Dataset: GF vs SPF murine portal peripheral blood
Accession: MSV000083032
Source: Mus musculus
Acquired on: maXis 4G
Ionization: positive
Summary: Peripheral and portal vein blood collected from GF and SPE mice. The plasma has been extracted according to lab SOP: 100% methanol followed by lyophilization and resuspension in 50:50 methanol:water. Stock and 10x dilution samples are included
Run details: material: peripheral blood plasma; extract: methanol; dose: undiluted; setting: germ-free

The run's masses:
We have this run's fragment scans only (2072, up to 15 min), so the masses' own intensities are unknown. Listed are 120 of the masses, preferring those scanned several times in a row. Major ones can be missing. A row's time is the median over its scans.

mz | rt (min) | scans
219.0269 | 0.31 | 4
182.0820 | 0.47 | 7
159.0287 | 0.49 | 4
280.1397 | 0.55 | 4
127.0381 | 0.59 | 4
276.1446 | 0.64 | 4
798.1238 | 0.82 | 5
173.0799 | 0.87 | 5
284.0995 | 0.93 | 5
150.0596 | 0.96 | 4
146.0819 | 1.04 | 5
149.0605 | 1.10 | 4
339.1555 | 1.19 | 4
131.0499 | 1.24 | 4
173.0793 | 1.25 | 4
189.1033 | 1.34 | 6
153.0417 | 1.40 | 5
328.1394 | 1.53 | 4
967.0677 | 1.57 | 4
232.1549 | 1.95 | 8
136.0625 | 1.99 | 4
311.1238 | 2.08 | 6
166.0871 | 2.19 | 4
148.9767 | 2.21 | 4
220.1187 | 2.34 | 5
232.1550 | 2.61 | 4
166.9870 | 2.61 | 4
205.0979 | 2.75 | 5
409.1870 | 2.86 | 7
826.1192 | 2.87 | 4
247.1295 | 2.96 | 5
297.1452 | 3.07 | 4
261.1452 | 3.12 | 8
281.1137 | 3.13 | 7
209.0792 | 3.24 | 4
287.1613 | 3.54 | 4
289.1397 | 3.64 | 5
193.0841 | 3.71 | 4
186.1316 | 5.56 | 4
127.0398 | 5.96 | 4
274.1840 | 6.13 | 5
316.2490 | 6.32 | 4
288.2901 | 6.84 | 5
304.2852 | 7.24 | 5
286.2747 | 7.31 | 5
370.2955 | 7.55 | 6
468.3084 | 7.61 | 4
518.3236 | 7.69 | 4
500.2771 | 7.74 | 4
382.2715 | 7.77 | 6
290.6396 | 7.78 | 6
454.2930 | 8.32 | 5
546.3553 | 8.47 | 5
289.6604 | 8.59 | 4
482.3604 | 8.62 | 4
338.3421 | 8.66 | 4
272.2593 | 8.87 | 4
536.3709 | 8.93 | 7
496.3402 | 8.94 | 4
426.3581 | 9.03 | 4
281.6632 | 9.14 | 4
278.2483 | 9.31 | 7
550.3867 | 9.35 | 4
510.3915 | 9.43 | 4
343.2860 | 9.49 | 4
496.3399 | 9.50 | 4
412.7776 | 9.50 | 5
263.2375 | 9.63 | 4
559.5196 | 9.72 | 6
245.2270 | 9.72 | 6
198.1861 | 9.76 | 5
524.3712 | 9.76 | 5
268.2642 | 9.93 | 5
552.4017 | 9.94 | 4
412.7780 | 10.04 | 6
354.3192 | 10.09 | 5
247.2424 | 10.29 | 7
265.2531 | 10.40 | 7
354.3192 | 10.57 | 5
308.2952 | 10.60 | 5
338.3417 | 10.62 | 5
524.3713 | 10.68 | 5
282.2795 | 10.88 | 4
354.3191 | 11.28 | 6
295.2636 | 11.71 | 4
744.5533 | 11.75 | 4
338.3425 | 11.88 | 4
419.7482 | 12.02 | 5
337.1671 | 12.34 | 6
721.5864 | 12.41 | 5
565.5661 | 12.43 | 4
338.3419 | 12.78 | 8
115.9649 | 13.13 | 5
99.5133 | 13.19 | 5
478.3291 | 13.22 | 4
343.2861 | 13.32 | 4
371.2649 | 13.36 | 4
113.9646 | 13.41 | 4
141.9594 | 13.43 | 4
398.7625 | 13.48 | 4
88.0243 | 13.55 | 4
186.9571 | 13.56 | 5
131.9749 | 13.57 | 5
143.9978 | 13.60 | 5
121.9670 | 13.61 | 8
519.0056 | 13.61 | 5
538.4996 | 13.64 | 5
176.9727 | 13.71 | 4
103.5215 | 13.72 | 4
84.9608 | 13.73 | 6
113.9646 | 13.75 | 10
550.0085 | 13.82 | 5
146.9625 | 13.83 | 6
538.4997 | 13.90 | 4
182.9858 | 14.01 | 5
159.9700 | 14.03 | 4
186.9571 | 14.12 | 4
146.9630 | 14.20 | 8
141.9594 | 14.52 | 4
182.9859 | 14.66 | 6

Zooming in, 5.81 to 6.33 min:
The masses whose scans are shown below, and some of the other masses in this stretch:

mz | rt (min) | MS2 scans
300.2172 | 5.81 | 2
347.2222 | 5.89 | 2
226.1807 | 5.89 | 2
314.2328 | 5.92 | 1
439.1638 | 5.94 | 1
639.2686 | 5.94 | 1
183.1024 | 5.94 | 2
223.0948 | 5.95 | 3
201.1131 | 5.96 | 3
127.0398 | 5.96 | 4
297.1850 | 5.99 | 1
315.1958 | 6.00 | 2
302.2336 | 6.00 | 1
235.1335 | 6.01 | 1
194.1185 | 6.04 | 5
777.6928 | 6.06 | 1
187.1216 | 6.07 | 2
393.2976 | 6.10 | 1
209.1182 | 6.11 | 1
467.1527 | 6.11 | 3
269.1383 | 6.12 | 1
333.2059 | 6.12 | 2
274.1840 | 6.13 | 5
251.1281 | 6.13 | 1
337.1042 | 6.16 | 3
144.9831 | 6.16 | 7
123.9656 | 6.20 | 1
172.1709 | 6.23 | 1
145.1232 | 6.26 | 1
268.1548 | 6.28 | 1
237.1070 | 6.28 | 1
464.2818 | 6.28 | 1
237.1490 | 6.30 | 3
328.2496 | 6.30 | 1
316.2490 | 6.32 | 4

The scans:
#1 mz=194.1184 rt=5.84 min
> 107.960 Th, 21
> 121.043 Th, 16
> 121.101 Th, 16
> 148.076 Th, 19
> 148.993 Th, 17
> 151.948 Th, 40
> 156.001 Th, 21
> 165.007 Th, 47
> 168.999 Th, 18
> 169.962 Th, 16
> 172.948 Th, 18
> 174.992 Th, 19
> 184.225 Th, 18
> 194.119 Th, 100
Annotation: Best ion formula, uncertain: C11H16NO2+. This scan alone may not settle the call. Some main peaks are unassigned, so the spectrum may be mixed.

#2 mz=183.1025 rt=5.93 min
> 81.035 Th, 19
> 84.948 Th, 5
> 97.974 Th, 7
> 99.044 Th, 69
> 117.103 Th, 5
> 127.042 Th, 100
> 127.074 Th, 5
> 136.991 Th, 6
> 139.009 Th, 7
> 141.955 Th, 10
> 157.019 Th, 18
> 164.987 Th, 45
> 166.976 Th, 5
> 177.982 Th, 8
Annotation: Best ion formula, uncertain: C10H15O3+. This scan alone may not settle the call. Some main peaks are unassigned, so the spectrum may be mixed.

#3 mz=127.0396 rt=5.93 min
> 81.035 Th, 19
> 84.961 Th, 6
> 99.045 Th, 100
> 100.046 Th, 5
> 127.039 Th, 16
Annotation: Best ion formula, uncertain: C6H7O3+. This scan alone may not settle the call. (p = 0.79).
Fragment ions: 81.035 C5H5O+; 99.045 C5H7O2+; 127.039 C6H7O3+ (precursor)

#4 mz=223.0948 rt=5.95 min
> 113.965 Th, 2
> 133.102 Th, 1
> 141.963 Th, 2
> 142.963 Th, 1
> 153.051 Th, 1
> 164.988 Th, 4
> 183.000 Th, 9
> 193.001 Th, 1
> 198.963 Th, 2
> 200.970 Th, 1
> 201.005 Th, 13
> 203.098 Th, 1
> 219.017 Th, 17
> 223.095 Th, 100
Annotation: No confident match or formula.

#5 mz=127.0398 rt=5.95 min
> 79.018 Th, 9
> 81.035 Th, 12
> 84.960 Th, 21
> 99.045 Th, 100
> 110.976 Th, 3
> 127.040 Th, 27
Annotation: Neutral losses: CO to 99.045, CH2O2 to 81.035. By mass alone: 99.045 C5H7O2+, 79.018 C5H3O+.

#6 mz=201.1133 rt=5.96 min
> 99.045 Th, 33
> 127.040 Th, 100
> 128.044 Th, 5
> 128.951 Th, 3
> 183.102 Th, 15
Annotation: Best ion formula, uncertain: C10H17O4+. This ion alone may not settle the call. (p = 0.73).
Fragment ions: 99.045 C5H7O2+; 127.040 C6H7O3+; 183.102 C10H15O3+

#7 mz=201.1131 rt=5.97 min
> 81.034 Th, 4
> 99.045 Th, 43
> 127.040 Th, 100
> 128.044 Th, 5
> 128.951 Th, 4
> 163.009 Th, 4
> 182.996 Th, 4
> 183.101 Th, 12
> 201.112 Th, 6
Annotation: Best ion formula, uncertain: C10H17O4+. This ion alone may not settle the call. (p = 0.81).
Fragment ions: 81.034 C5H5O+; 99.045 C5H7O2+; 127.040 C6H7O3+; 201.112 C10H17O4+ (precursor)

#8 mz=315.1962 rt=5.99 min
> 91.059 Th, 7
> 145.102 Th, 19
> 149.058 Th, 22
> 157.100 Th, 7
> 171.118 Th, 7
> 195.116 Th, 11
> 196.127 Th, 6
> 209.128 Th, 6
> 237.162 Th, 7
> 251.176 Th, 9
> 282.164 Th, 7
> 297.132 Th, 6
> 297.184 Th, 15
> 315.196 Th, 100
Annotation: Ion C20H27O3+, likely [M+H]+ of C20H26O3; structure open.

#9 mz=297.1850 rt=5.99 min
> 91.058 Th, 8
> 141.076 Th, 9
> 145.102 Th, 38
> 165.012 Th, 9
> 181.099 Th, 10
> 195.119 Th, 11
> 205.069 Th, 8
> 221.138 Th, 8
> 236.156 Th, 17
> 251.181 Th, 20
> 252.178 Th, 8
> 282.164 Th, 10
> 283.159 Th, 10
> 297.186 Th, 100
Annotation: Ion formula C20H25O2+; adduct and structure open.

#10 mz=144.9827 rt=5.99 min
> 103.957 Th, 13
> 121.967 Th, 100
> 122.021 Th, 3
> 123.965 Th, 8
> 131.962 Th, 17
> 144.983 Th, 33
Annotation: Likely inorganic or metal-containing ion. (p = 0.80)

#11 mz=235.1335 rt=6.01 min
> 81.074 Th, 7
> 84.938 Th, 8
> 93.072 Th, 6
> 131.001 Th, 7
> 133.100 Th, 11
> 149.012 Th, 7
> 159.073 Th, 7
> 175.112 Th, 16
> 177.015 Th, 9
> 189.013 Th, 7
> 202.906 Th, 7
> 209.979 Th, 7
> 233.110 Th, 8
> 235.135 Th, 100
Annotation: Best ion formula, uncertain: C14H19O3+.

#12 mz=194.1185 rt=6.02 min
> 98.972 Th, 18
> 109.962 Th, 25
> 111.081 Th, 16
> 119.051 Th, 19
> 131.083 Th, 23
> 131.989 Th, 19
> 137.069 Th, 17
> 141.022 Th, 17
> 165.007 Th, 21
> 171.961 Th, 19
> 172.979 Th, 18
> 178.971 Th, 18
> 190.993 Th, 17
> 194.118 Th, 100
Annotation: Best ion formula, uncertain: C11H16NO2+. This scan alone may not settle the call. Some main peaks are unassigned, so the spectrum may be mixed.

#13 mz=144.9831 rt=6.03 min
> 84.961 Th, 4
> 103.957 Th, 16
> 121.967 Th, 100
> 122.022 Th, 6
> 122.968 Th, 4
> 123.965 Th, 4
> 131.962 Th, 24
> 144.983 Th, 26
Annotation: Likely chromium adduct ion: CrC2H7NO3+. (p = 0.86)

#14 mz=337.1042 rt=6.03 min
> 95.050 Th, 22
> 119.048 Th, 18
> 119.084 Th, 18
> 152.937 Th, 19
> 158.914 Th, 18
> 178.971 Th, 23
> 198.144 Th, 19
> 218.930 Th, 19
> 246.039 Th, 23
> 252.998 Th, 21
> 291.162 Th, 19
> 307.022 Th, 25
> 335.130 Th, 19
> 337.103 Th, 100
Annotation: By mass alone: 95.050 C6H7O+.

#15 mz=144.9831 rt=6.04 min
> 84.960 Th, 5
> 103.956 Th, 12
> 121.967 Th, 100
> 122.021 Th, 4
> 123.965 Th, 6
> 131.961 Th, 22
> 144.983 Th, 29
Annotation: Likely chromium adduct ion: CrC2H7NO3+. This scan alone may not settle the call. (p = 0.84)

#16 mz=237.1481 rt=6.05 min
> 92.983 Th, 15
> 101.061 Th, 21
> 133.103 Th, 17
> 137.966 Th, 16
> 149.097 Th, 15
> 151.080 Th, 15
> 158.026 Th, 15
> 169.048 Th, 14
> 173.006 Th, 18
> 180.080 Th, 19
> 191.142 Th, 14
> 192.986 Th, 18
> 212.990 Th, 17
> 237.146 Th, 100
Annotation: By mass alone: 149.097 C10H13O+.

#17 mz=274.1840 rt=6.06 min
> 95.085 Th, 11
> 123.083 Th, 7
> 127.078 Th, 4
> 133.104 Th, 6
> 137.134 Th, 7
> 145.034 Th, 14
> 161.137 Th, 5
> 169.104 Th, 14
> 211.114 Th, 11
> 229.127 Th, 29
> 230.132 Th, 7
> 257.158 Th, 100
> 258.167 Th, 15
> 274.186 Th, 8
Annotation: Ion formula C14H28NO2S+; adduct and structure open. This scan alone may not settle the call. (p = 0.94).
Fragment ions: 95.085 C7H11+; 137.134 C10H17+; 161.137 C9H21S+; 229.127 C12H21O2S+; 257.158 C14H25O2S+; 274.186 C14H28NO2S+ (precursor)

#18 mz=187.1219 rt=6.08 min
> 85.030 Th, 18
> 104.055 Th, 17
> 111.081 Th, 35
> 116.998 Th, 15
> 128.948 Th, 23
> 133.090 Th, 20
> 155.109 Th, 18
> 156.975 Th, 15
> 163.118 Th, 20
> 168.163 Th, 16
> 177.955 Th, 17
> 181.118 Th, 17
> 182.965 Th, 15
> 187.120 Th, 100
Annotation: Neutral losses: 3 H2O to 133.090.

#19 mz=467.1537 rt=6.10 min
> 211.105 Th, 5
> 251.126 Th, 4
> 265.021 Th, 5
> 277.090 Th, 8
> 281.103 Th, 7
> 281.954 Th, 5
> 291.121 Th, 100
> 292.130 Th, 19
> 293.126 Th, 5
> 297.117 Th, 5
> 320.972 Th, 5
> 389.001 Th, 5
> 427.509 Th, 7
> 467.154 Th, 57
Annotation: Best ion formula, uncertain: C20H28NaO11+. This scan alone may not settle the call. (p = 0.78).
Fragment ions: 251.126 C12H20NaO4+; 265.021 C8H9O10+; 281.103 C14H17O6+; 291.121 C14H20NaO5+; 292.130 C14H21NaO5+•; 293.126 C12H21O8+; 467.154 C20H28NaO11+ (precursor)

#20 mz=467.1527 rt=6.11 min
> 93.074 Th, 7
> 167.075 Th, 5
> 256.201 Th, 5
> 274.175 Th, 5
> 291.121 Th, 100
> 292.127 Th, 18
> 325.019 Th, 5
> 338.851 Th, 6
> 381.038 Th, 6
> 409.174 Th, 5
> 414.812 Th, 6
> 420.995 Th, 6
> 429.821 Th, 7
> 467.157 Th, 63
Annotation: Best ion formula, uncertain: C20H28NaO11+.

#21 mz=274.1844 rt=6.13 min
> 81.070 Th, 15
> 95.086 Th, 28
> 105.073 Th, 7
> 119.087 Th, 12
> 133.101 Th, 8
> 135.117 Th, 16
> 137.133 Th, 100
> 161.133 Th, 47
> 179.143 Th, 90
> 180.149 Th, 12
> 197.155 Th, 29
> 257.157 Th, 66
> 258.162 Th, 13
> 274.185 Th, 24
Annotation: Best ion formula, uncertain: C14H28NO2S+. (p = 0.70).
Fragment ions: 81.070 C6H9+; 95.086 C7H11+; 105.073 C5H13S+; 119.087 C9H11+; 135.117 C10H15+; 137.133 C10H17+; 161.133 C12H17+; 179.143 C12H19O+; 197.155 C12H21O2+; 274.185 C14H28NO2S+ (precursor)

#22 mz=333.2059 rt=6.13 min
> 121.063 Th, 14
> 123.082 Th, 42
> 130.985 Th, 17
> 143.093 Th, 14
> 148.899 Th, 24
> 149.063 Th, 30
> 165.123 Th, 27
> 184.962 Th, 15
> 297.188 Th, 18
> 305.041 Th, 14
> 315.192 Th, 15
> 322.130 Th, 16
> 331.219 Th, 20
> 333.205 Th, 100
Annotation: By mass alone: 123.082 C8H11O+.

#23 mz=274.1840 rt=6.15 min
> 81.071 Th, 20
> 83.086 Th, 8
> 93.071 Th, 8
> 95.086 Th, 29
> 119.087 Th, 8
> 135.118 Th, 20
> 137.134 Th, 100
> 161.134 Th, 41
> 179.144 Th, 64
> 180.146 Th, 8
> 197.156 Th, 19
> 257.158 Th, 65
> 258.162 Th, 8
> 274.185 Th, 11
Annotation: Ion formula C14H28NO2S+; adduct and structure open. (p = 0.96).
Fragment ions: 81.071 C6H9+; 83.086 C6H11+; 93.071 C7H9+; 95.086 C7H11+; 119.087 C9H11+; 135.118 C10H15+; 137.134 C10H17+; 161.134 C12H17+; 179.144 C12H19O+; 197.156 C12H21O2+; 257.158 C14H25O2S+; 274.185 C14H28NO2S+ (precursor)

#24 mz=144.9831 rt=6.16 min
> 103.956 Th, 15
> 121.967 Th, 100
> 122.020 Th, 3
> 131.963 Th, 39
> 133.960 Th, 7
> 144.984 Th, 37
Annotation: Likely chromium adduct ion: CrC2H7NO3+. This scan alone may not settle the call. (p = 0.84)

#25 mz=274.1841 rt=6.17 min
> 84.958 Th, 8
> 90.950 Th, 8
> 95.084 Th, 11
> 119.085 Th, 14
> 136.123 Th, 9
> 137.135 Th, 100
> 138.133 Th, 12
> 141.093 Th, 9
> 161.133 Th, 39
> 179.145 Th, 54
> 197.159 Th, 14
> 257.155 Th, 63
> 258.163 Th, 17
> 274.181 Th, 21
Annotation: Ion formula C14H28NO2S+; adduct and structure open. This scan alone may not settle the call.

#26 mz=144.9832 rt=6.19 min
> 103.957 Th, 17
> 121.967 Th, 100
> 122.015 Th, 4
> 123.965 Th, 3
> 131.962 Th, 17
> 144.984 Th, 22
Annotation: Likely inorganic or metal-containing ion. (p = 0.80)

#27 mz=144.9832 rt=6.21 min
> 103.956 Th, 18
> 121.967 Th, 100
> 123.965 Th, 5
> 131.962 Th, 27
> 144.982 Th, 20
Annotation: Likely chromium adduct ion: CrC2H7NO3+. This scan alone may not settle the call. (p = 0.84)

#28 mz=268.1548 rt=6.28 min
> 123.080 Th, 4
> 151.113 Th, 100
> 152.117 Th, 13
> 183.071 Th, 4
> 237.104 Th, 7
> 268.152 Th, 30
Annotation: Best ion formula, uncertain: C14H22NO4+. This scan alone may not settle the call. (p = 0.75).
Fragment ions: 123.080 C8H11O+; 151.113 C10H15O+

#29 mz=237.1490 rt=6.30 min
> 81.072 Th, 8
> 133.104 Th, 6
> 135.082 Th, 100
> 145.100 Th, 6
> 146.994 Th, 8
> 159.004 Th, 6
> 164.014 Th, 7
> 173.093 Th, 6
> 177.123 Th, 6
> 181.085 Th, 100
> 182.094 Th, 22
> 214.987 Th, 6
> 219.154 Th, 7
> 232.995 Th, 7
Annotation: Ion formula C14H21O3+; adduct and structure open. This scan alone may not settle the call.

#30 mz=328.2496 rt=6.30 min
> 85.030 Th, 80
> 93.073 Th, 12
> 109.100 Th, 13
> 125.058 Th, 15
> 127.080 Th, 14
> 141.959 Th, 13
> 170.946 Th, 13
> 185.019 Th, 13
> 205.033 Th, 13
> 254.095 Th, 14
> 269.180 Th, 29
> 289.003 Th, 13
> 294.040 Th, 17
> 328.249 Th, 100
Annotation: Best ion formula, uncertain: C18H34NO4+. This scan alone may not settle the call. Some main peaks are unassigned, so the spectrum may be mixed.

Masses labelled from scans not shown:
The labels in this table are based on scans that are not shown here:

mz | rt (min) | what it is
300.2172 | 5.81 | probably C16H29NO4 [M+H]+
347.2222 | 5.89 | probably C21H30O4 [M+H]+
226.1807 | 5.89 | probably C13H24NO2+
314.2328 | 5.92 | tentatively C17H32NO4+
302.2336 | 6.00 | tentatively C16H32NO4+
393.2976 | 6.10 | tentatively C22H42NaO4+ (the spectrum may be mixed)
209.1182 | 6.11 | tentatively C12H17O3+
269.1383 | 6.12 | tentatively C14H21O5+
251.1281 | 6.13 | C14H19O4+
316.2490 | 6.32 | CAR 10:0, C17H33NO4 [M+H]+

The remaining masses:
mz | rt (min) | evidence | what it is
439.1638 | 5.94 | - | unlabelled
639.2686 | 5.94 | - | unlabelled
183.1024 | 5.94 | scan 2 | tentatively C10H15O3+ (the spectrum may be mixed)
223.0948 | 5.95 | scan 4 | unlabelled
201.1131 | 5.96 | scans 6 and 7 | tentatively C10H17O4+
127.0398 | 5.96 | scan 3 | tentatively C6H7O3+
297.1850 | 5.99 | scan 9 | probably C20H25O2+
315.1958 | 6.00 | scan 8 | probably C20H26O3 [M+H]+
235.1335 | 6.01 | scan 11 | tentatively C14H19O3+
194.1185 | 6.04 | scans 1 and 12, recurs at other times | tentatively C11H16NO2+ (the spectrum may be mixed) (perhaps background, or a peak's tail)
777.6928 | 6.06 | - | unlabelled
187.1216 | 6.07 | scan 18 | unlabelled
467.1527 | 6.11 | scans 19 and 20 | tentatively C20H28NaO11+
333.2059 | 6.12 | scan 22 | unlabelled
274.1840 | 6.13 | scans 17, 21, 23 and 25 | probably C14H28NO2S+
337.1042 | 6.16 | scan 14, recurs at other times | unlabelled (perhaps background, or a peak's tail)
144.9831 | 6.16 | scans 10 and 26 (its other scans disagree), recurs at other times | probably an inorganic or metal-containing ion (perhaps background, or a peak's tail)
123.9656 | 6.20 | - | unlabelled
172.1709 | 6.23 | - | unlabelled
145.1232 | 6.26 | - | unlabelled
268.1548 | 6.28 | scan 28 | tentatively C14H22NO4+
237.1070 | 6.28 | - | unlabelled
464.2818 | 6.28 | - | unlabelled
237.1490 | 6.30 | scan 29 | probably C14H21O3+
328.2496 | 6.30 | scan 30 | tentatively C18H34NO4+ (the spectrum may be mixed)